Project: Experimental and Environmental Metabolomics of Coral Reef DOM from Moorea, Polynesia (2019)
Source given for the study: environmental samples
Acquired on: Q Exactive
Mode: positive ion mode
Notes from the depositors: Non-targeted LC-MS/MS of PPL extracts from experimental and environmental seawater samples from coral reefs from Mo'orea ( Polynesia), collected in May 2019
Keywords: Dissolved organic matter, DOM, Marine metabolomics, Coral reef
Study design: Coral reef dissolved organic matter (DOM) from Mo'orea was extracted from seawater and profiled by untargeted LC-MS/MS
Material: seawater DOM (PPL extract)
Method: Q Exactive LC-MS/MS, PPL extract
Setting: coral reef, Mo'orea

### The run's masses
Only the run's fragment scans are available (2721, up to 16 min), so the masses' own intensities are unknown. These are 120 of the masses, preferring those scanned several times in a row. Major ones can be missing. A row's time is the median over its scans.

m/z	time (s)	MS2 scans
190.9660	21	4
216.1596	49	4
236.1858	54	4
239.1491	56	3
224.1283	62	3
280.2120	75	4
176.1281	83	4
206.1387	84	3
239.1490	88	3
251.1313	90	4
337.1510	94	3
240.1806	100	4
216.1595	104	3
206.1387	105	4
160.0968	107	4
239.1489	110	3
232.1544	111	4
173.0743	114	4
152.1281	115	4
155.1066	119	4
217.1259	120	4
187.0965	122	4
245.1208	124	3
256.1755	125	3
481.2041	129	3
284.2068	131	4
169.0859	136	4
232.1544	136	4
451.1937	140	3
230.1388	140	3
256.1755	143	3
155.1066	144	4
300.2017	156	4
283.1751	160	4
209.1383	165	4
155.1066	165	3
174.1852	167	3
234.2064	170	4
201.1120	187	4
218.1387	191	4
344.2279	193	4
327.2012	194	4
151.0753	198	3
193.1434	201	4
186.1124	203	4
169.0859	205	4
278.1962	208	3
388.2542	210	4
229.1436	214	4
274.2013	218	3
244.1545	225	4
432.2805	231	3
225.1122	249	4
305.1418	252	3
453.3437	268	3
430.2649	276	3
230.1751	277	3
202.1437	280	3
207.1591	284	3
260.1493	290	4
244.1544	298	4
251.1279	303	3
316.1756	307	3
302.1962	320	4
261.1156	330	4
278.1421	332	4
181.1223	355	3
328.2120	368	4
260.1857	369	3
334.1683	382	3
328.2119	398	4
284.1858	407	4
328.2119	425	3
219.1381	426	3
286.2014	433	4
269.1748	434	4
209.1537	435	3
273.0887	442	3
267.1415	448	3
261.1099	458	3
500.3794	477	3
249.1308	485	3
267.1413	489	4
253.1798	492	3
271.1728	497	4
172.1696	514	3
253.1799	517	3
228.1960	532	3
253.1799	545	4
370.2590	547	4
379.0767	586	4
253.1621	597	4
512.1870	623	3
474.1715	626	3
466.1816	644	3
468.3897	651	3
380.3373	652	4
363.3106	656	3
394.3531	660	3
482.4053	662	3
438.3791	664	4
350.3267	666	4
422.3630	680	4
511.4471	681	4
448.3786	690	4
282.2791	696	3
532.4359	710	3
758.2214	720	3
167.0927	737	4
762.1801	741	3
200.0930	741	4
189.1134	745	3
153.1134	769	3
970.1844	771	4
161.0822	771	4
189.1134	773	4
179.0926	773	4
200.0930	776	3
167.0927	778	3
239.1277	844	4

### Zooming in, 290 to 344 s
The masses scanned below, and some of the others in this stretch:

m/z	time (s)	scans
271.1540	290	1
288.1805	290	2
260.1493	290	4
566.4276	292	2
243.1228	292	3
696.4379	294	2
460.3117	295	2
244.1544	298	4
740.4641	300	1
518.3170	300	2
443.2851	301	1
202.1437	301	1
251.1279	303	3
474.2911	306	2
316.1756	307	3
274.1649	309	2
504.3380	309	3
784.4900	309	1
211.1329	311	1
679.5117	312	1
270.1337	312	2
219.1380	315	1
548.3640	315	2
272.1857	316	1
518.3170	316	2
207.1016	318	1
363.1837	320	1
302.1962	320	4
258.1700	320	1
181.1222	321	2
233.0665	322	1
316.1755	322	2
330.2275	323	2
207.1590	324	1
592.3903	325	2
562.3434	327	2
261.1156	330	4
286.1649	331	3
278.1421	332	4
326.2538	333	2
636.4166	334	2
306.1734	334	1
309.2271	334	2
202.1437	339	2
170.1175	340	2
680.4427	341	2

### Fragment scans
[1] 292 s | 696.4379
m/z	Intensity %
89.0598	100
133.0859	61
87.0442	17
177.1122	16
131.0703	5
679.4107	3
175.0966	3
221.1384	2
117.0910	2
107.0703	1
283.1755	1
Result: Likely HO-PEG15-OH, OCCOCCOCCOCCOCCOCCOCCOCCOCCOCCOCCOCCOCCOCCOCCO (C30H62O16, [M+NH4]+). Confidence 0.89. Likely class: Organooxygen compounds.
Assigned peaks: 177.1122 C8H17O4+ (piece *CCOCCOCCOCCO); 131.0703 C6H11O3+; 89.0598 C4H9O2+ (piece *CCOCCO); 87.0442 C4H7O2+
Possible structures for C30H62O16 [M+NH4]+ (probability): HO-PEG15-OH, OCCOCCOCCOCCOCCOCCOCCOCCOCCOCCOCCOCCOCCOCCOCCO, p=89%; other, p=11%

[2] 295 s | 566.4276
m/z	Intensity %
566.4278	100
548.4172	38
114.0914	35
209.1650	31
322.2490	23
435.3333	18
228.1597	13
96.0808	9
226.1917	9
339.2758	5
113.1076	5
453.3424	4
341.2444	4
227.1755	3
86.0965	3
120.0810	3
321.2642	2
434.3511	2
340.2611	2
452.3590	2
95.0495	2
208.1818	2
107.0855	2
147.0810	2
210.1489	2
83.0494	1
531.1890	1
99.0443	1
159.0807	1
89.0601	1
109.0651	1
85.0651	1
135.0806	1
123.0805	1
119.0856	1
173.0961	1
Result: Tentatively O=C1CCCCCNC(=O)CCCCCNC(=O)CCCCCNC(=O)CCCCCNC(=O)CCCCCN1 (C30H55N5O5, [M+H]+). Confidence 0.58.
Assigned peaks: 566.4278 precursor; 548.4172 C30H54N5O4+ loss of H2O; 453.3424 C24H45N4O4+ loss of C6H11NO; 452.3590 C24H46N5O3+ loss of C6H10O2; 435.3333 C24H43N4O3+ loss of C6H13NO2; 341.2444 C18H33N2O4+; 339.2758 C18H35N4O2+; 322.2490 C18H32N3O2+; 228.1597 C12H22NO3+; 227.1755 C12H23N2O2+; 226.1917 C12H24N3O+; 209.1650 C12H21N2O+; 208.1818 C12H22N3+; 147.0810 C10H11O+; 120.0810 C8H10N+; 114.0914 C6H12NO+; 113.1076 C6H13N2+; 107.0855 C8H11+; 96.0808 C6H10N+; 95.0495 C6H7O+; 86.0965 C5H12N+
Possible structures for C30H55N5O5 [M+H]+ (probability): O=C1CCCCCNC(=O)CCCCCNC(=O)CCCCCNC(=O)CCCCCNC(=O)CCCCCN1, p=58%; other, p=42%

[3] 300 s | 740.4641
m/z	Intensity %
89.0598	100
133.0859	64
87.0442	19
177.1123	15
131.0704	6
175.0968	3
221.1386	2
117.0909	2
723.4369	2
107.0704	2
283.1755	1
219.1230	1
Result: Likely HO-PEG16-OH, OCCOCCOCCOCCOCCOCCOCCOCCOCCOCCOCCOCCOCCOCCOCCOCCO (C32H66O17, [M+NH4]+). Confidence 0.84. Likely class: Organooxygen compounds.
Assigned peaks: 177.1123 C8H17O4+ (piece *CCOCCOCCOCCO); 131.0704 C6H11O3+; 89.0598 C4H9O2+ (piece *CCOCCO); 87.0442 C4H7O2+
Possible structures for C32H66O17 [M+NH4]+ (probability): HO-PEG16-OH, OCCOCCOCCOCCOCCOCCOCCOCCOCCOCCOCCOCCOCCOCCOCCOCCO, p=84%; other, p=16%

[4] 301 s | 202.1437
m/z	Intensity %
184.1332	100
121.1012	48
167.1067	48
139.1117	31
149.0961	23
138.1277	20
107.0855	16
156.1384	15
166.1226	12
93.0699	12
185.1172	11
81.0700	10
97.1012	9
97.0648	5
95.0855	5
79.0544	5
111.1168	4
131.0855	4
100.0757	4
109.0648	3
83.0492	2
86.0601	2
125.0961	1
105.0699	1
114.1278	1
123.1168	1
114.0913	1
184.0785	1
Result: Tentatively 10-amino-10-oxodecanoic acid, NC(=O)CCCCCCCCC(=O)O (C10H19NO3, [M+H]+). Confidence 0.62. Likely class: Fatty Acyls.
Assigned peaks: 185.1172 C10H17O3+ loss of NH3; 184.1332 C10H18NO2+ loss of H2O; 167.1067 C10H15O2+ loss of H2O + NH3; 166.1226 C10H16NO+ loss of 2 H2O; 156.1384 C9H18NO+ loss of CH2O2; 149.0961 C10H13O+ loss of 2 H2O + NH3; 139.1117 C9H15O+ loss of CH5NO2; 138.1277 C9H16N+ loss of CH2O2 + H2O; 131.0855 C10H11+; 111.1168 C8H15+ loss of C2H5NO3; 107.0855 C8H11+; 97.1012 C7H13+ loss of C3H7NO3; 97.0648 C6H9O+ loss of C4H11NO2; 95.0855 C7H11+ loss of C3H9NO3; 93.0699 C7H9+; 81.0700 C6H9+ loss of C4H11NO3; 79.0544 C6H7+
Possible structures for C10H19NO3 [M+H]+ (probability): 10-amino-10-oxodecanoic acid, NC(=O)CCCCCCCCC(=O)O, p=62%; 8-amino-3,6-dimethyl-8-oxooctanoic acid, CC(CCC(C)CC(=O)O)CC(N)=O, p=8%; other, p=30%

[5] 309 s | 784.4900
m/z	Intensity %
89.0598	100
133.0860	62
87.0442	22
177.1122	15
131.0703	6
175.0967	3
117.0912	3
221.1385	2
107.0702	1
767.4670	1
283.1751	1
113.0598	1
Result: Likely HO-PEG17-OH, OCCOCCOCCOCCOCCOCCOCCOCCOCCOCCOCCOCCOCCOCCOCCOCCOCCO (C34H70O18, [M+NH4]+). Confidence 0.87. Likely class: Organooxygen compounds.
Assigned peaks: 177.1122 C8H17O4+ (piece *CCOCCOCCOCCO); 131.0703 C6H11O3+; 89.0598 C4H9O2+ (piece *CCOCCO); 87.0442 C4H7O2+
Possible structures for C34H70O18 [M+NH4]+ (probability): HO-PEG17-OH, OCCOCCOCCOCCOCCOCCOCCOCCOCCOCCOCCOCCOCCOCCOCCOCCOCCO, p=87%; other, p=13%

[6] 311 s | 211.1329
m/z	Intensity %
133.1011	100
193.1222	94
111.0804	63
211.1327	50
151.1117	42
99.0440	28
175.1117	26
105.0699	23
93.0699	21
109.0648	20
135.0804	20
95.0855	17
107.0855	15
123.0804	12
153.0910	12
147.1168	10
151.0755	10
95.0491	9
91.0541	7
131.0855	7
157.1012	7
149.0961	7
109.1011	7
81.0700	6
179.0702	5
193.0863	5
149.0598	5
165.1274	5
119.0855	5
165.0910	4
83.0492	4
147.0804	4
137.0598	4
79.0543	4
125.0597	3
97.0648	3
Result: Tentatively Jasmonic acid, CCC=CCC1C(=O)CCC1CC(=O)O or a related isomer (C12H18O3, [M+H]+). Confidence 0.64.
Assigned peaks: 211.1327 precursor; 193.1222 C12H17O2+ loss of H2O; 175.1117 C12H15O+ loss of 2 H2O; 165.1274 C11H17O+ loss of CH2O2; 165.0910 C10H13O2+ loss of C2H6O; 157.1012 C12H13+ loss of 3 H2O; 153.0910 C9H13O2+ loss of C3H6O; 151.1117 C10H15O+ loss of C2H4O2; 151.0755 C9H11O2+ loss of C3H8O; 149.0961 C10H13O+ loss of C2H6O2; 149.0598 C9H9O2+; 147.1168 C11H15+ loss of CH2O2 + H2O; 135.0804 C9H11O+ loss of C3H8O2; 131.0855 C10H11+; 119.0855 C9H11+ loss of C3H8O3; 111.0804 C7H11O+ loss of C5H8O2; 109.1011 C8H13+ loss of C4H6O3; 109.0648 C7H9O+ loss of C5H10O2; 107.0855 C8H11+ loss of C4H8O3; 105.0699 C8H9+ loss of C4H10O3; 99.0440 C5H7O2+ loss of C7H12O; 95.0855 C7H11+ loss of C5H8O3; 95.0491 C6H7O+ loss of C6H12O2; 93.0699 C7H9+ loss of C5H10O3; 91.0541 C7H7+ loss of C5H12O3; 81.0700 C6H9+ loss of C6H10O3
Possible structures for C12H18O3 [M+H]+ (probability): Jasmonic acid, CCC=CCC1C(=O)CCC1CC(=O)O, p=20%; other, p=80%

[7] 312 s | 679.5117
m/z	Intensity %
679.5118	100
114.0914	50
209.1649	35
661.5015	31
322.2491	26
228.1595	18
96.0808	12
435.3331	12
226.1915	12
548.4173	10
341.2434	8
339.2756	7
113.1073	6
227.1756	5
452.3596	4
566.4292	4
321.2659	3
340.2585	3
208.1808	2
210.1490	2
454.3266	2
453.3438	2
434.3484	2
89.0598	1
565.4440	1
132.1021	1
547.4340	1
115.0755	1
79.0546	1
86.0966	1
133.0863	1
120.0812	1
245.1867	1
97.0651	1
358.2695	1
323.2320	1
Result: Tentative composition C36H67N6O6+. Confidence 0.81.
Assigned peaks: 679.5118 precursor; 661.5015 C36H65N6O5+ loss of H2O; 548.4173 C30H54N5O4+ loss of C6H13NO2; 453.3438 C24H45N4O4+; 452.3596 C24H46N5O3+; 435.3331 C24H43N4O3+; 341.2434 C18H33N2O4+; 339.2756 C18H35N4O2+; 322.2491 C18H32N3O2+; 321.2659 C18H33N4O+; 228.1595 C12H22NO3+; 227.1756 C12H23N2O2+; 226.1915 C12H24N3O+; 210.1490 C12H20NO2+; 209.1649 C12H21N2O+; 208.1808 C12H22N3+; 114.0914 C6H12NO+; 113.1073 C6H13N2+; 96.0808 C6H10N+

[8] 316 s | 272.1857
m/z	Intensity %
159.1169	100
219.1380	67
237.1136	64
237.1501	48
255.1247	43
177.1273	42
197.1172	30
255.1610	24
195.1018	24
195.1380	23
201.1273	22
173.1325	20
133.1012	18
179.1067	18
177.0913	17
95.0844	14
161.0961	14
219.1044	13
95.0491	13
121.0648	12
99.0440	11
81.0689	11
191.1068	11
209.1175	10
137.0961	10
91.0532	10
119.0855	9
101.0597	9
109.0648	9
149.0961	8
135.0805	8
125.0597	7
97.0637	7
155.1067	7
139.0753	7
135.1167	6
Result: C14H26NO4+; most likely C14H22O4 as [M+NH4]+. No structure assigned. Confidence 0.99.
Assigned peaks: 219.1380 C14H19O2+ loss of 2 H2O + NH3; 209.1175 C12H17O3+; 201.1273 C14H17O+; 197.1172 C11H17O3+ loss of C3H9NO; 195.1380 C12H19O2+ loss of C2H7NO2; 195.1018 C11H15O3+; 191.1068 C12H15O2+; 179.1067 C11H15O2+; 177.1273 C12H17O+; 177.0913 C11H13O2+; 173.1325 C13H17+; 161.0961 C11H13O+; 159.1169 C12H15+; 155.1067 C9H15O2+ loss of C5H11NO2; 149.0961 C10H13O+; 139.0753 C8H11O2+ loss of C6H15NO2; 137.0961 C9H13O+ loss of C5H13NO3; 135.1167 C10H15+ loss of C4H11NO4; 135.0805 C9H11O+; 125.0597 C7H9O2+ loss of C7H17NO2; 121.0648 C8H9O+; 119.0855 C9H11+; 109.0648 C7H9O+ loss of C7H17NO3; 101.0597 C5H9O2+ loss of C9H17NO2; 99.0440 C5H7O2+ loss of C9H19NO2; 95.0491 C6H7O+ loss of C8H19NO3; 81.0689 C6H9+ loss of C8H17NO4

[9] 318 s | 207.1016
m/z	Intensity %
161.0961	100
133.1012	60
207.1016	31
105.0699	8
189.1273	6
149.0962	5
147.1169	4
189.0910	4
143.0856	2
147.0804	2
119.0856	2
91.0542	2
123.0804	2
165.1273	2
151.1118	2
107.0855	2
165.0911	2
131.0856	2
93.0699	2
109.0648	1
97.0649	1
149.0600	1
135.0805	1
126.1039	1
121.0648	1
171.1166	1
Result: The ion is C12H15O3+. Confidence 1.00.
Assigned peaks: 207.1016 precursor; 161.0961 C11H13O+ loss of CH2O2; 149.0962 C10H13O+ loss of C2H2O2; 105.0699 C8H9+ loss of C4H6O3

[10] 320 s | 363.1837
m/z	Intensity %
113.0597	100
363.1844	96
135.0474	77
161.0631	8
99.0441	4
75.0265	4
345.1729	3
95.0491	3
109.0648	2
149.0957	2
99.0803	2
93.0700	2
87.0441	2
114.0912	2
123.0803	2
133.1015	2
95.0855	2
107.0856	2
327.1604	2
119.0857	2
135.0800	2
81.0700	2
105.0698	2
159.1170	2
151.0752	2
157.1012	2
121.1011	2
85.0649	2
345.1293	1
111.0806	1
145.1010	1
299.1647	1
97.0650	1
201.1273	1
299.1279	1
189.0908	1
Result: Candidate ion formulas, none certain: C17H31O6S+ 0.65. The first would be C17H30O6S as [M+H]+. If C17H31O6S+: peaks explained: 161.0631 C7H13O2S+, 135.0474 C5H11O2S+, 113.0597 C6H9O2+, 99.0441 C5H7O2+.

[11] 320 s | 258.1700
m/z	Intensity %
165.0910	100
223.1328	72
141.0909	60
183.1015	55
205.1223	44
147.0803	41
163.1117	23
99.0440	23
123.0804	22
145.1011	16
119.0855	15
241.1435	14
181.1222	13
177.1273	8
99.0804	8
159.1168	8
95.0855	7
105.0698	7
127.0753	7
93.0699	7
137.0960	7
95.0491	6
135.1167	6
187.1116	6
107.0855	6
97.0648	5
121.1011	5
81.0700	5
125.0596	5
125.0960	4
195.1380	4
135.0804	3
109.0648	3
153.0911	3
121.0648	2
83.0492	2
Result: C13H24NO4+; most likely C13H20O4 as [M+NH4]+. No structure assigned. Confidence 0.95.
Assigned peaks: 241.1435 C13H21O4+ loss of NH3; 223.1328 C13H19O3+ loss of H2O + NH3; 205.1223 C13H17O2+ loss of 2 H2O + NH3; 187.1116 C13H15O+; 183.1015 C10H15O3+ loss of C3H9NO; 181.1222 C11H17O2+ loss of C2H7NO2; 177.1273 C12H17O+; 165.0910 C10H13O2+; 163.1117 C11H15O+; 159.1168 C12H15+; 147.0803 C10H11O+; 145.1011 C11H13+; 141.0909 C8H13O2+ loss of C5H11NO2; 137.0960 C9H13O+ loss of C4H11NO3; 135.1167 C10H15+ loss of C3H9NO4; 127.0753 C7H11O2+ loss of C6H13NO2; 125.0960 C8H13O+ loss of C5H11NO3; 125.0596 C7H9O2+ loss of C6H15NO2; 119.0855 C9H11+; 107.0855 C8H11+ loss of C5H13NO4; 105.0698 C8H9+; 99.0804 C6H11O+ loss of C7H13NO3; 99.0440 C5H7O2+ loss of C8H17NO2; 97.0648 C6H9O+ loss of C7H15NO3; 95.0855 C7H11+ loss of C6H13NO4; 95.0491 C6H7O+ loss of C7H17NO3; 93.0699 C7H9+ loss of C6H15NO4; 81.0700 C6H9+ loss of C7H15NO4

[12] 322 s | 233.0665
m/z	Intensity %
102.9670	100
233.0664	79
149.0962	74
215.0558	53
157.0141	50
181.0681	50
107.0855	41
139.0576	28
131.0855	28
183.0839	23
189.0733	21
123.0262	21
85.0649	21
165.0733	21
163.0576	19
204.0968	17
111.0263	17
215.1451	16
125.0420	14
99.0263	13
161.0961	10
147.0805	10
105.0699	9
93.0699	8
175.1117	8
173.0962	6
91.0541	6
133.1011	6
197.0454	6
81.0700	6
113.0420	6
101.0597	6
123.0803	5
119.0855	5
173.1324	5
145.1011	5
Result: C10H17O2S2+; most likely C10H16O2S2 as [M+H]+. No structure assigned. Confidence 0.70.
Assigned peaks: 233.0664 precursor; 215.0558 C10H15OS2+ loss of H2O; 197.0454 C10H13S2+ loss of 2 H2O; 183.0839 C10H15OS+ loss of H2OS; 181.0681 C10H13OS+; 165.0733 C10H13S+; 163.0576 C10H11S+; 157.0141 C7H9S2+ loss of C3H8O2; 149.0962 C10H13O+; 147.0805 C10H11O+; 139.0576 C8H11S+ loss of C2H6O2S; 131.0855 C10H11+; 125.0420 C7H9S+ loss of C3H8O2S; 123.0262 C7H7S+; 119.0855 C9H11+; 113.0420 C6H9S+ loss of C4H8O2S; 111.0263 C6H7S+ loss of C4H10O2S; 107.0855 C8H11+ loss of C2H6O2S2; 105.0699 C8H9+; 102.9670 C3H3S2+ loss of C7H14O2; 101.0597 C5H9O2+ loss of C5H8S2; 99.0263 C5H7S+ loss of C5H10O2S; 93.0699 C7H9+ loss of C3H8O2S2; 91.0541 C7H7+; 85.0649 C5H9O+ loss of C5H8OS2; 81.0700 C6H9+ loss of C4H8O2S2

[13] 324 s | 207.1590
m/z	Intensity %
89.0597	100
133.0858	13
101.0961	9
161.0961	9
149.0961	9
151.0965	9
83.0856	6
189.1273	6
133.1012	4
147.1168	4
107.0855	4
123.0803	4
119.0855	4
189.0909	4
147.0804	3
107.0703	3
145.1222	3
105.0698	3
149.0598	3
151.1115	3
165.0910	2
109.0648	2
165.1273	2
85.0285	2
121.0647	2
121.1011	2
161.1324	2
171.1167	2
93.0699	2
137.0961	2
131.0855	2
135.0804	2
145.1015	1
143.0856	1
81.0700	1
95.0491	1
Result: [M+H]+ of C10H22O4; probably Triethylene glycol monobutyl ether, CCCCOCCOCCOCCO or a near isomer. Confidence 0.73. Likely class: Organooxygen compounds.
Assigned peaks: 151.0965 C6H15O4+ loss of C4H8; 101.0961 C6H13O+ loss of C4H10O3; 89.0597 C4H9O2+ loss of C6H14O2; 83.0856 C6H11+
Possible structures for C10H22O4 [M+H]+ (probability): Triethylene glycol monobutyl ether, CCCCOCCOCCOCCO, p=18%; other, p=82%

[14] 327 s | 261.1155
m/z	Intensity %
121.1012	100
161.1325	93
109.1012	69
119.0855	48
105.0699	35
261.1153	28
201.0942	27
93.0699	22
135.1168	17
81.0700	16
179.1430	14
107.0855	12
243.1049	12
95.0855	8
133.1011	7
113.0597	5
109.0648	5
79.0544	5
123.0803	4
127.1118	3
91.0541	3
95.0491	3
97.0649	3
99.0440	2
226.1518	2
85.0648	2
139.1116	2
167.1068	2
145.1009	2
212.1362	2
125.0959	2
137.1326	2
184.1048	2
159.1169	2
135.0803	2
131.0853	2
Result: C12H21O4S+; most likely C12H20O4S as [M+H]+. No structure assigned. Confidence 0.73.
Assigned peaks: 261.1153 precursor; 243.1049 C12H19O3S+ loss of H2O; 201.0942 C10H17O2S+ loss of C2H4O2; 179.1430 C12H19O+ loss of H2O3S; 161.1325 C12H17+; 135.1168 C10H15+ loss of C2H6O4S; 119.0855 C9H11+; 113.0597 C6H9O2+ loss of C6H12O2S; 109.1012 C8H13+ loss of C4H8O4S; 109.0648 C7H9O+ loss of C5H12O3S; 107.0855 C8H11+ loss of C4H10O4S; 105.0699 C8H9+; 95.0855 C7H11+ loss of C5H10O4S; 93.0699 C7H9+ loss of C5H12O4S; 81.0700 C6H9+ loss of C6H12O4S; 79.0544 C6H7+ loss of C6H14O4S

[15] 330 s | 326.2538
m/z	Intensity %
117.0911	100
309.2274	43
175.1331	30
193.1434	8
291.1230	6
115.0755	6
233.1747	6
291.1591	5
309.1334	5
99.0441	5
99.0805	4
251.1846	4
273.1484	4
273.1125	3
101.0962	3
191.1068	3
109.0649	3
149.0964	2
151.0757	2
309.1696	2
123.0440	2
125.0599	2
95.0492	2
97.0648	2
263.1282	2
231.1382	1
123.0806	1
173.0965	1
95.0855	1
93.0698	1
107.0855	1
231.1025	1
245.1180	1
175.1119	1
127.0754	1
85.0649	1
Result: Tentatively PPG (5), CC(O)COC(C)COC(C)COC(C)COC(C)CO or a related isomer (C15H32O6, [M+NH4]+). Confidence 0.55. Likely class: Organooxygen compounds.
Assigned peaks: 309.2274 C15H33O6+ loss of NH3; 233.1747 C12H25O4+; 193.1434 C9H21O4+ loss of C6H15NO2; 175.1331 C9H19O3+; 117.0911 C6H13O2+; 115.0755 C6H11O2+; 99.0805 C6H11O+; 99.0441 C5H7O2+
Possible structures for C15H32O6 [M+NH4]+ (probability): PPG (5), CC(O)COC(C)COC(C)COC(C)COC(C)CO, p=32%; OCCCOCCCOCCCOCCCOCCCO, p=22%; CC(O)COCC(C)OCC(C)OCC(C)OCC(C)O (in silico), p=6%; CC(O)COC(C)COCC(C)OCC(C)OCC(C)O, p=4%; CC(O)COCC(C)OC(C)COCC(C)OC(C)CO, p=3%; other, p=33%

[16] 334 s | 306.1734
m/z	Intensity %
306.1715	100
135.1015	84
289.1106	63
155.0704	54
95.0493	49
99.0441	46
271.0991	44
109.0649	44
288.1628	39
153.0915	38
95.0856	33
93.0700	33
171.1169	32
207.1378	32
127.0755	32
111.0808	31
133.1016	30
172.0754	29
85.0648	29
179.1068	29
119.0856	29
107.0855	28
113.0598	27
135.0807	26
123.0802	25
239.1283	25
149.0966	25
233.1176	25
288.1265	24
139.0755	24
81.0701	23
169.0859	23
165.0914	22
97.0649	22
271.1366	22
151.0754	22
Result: Neutral losses: H2O to 288.1628, H2O + NH3 to 271.1366. Small ions: 171.1169 C13H15+, 135.1015 C6H15O3+, 127.0755 C7H11O2+, 119.0856 C9H11+, 113.0598 C6H9O2+, 111.0808 C7H11O+, 107.0855 C8H11+, 99.0441 C5H7O2+, 97.0649 C6H9O+, 95.0856 C7H11+, 95.0493 C6H7O+, 93.0700 C7H9+, 85.0648 C5H9O+, 81.0701 C6H9+.

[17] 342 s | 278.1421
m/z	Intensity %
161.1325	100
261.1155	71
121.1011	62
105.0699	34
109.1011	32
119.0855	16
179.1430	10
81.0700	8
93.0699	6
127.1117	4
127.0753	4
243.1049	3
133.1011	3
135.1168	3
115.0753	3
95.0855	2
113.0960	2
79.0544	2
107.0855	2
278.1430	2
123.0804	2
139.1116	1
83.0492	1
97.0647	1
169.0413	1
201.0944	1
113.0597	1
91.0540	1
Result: This mass peaks at the same time as that of scan 14, and together they fit one molecule, C12H20O4S, as [M+H]+ there and [M+NH4]+ here. The ion is then C12H24NO4S+.
Assigned peaks: 278.1430 precursor; 261.1155 C12H21O4S+ loss of NH3; 179.1430 C12H19O+; 127.1117 C8H15O+ loss of C4H9NO3S; 127.0753 C7H11O2+ loss of C5H13NO2S; 119.0855 C9H11+; 109.1011 C8H13+ loss of C4H11NO4S; 105.0699 C8H9+; 93.0699 C7H9+; 81.0700 C6H9+ loss of C6H15NO4S

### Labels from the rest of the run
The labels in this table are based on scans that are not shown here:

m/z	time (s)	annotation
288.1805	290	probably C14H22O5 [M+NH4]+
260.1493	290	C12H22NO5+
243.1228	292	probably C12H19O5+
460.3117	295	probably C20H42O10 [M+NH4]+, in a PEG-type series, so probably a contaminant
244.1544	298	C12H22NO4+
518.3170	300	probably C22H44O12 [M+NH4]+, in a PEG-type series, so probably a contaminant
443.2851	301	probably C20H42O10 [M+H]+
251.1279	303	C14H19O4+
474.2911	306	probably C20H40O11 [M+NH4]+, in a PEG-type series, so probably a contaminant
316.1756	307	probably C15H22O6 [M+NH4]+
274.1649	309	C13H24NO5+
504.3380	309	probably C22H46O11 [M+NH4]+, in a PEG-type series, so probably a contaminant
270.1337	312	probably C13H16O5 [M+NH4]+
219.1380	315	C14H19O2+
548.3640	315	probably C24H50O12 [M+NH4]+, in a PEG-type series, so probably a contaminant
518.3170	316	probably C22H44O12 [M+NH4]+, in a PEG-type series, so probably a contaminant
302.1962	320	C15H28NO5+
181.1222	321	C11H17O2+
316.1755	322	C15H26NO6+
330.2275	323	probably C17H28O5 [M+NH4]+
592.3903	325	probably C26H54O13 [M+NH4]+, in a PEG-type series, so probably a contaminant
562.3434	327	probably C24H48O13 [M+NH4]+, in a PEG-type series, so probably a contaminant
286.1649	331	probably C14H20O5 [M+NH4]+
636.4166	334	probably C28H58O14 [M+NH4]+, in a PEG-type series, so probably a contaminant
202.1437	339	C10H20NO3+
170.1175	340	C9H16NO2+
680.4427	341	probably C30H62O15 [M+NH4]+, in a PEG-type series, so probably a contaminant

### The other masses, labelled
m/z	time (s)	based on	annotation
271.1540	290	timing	probably [M+H]+ of the molecule that gives 288.1805 (C14H22O5)
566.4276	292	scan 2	tentatively O=C1CCCCCNC(=O)CCCCCNC(=O)CCCCCNC(=O)CCCCCNC(=O)CCCCCN1, C30H55N5O5 [M+H]+, usually a lab contaminant
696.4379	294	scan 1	likely HO-PEG15-OH, C30H62O16 [M+NH4]+, usually a lab contaminant
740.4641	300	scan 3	likely HO-PEG16-OH, C32H66O17 [M+NH4]+, usually a lab contaminant
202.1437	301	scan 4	tentatively 10-amino-10-oxodecanoic acid, C10H19NO3 [M+H]+
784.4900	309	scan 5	likely HO-PEG17-OH, C34H70O18 [M+NH4]+, usually a lab contaminant
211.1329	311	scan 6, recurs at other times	tentatively Jasmonic acid or an isomer, C12H18O3 [M+H]+ (perhaps background, or a peak's tail)
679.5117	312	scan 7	tentatively C36H67N6O6+
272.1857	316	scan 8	probably C14H22O4 [M+NH4]+
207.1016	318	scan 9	C12H15O3+
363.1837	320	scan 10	unknown
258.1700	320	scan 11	probably C13H20O4 [M+NH4]+
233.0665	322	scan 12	probably C10H16O2S2 [M+H]+
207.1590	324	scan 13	likely Triethylene glycol monobutyl ether or an isomer, C10H22O4 [M+H]+, usually a lab contaminant
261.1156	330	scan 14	probably C12H20O4S [M+H]+
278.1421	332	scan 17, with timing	probably [M+NH4]+ of the molecule that gives 261.1156 (C12H20O4S)
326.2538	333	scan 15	tentatively PPG (5) or an isomer, C15H32O6 [M+NH4]+, usually a lab contaminant
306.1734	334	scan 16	unknown
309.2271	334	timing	probably [M+H]+ of the molecule that gives 326.2538 (tentatively PPG (5) or an isomer), usually a lab contaminant

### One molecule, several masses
- At 290 s, 2 masses probably come from one molecule, C14H22O5: 288.1805 [M+NH4]+ and 271.1540 [M+H]+.
- At 330 s, 2 masses probably come from one molecule, C12H20O4S: 261.1156 [M+H]+ and 278.1421 [M+NH4]+.
- At 333 s, 2 masses probably come from one molecule, tentatively PPG (5) or an isomer (C15H32O6), usually a lab contaminant: 326.2538 [M+NH4]+ and 309.2271 [M+H]+.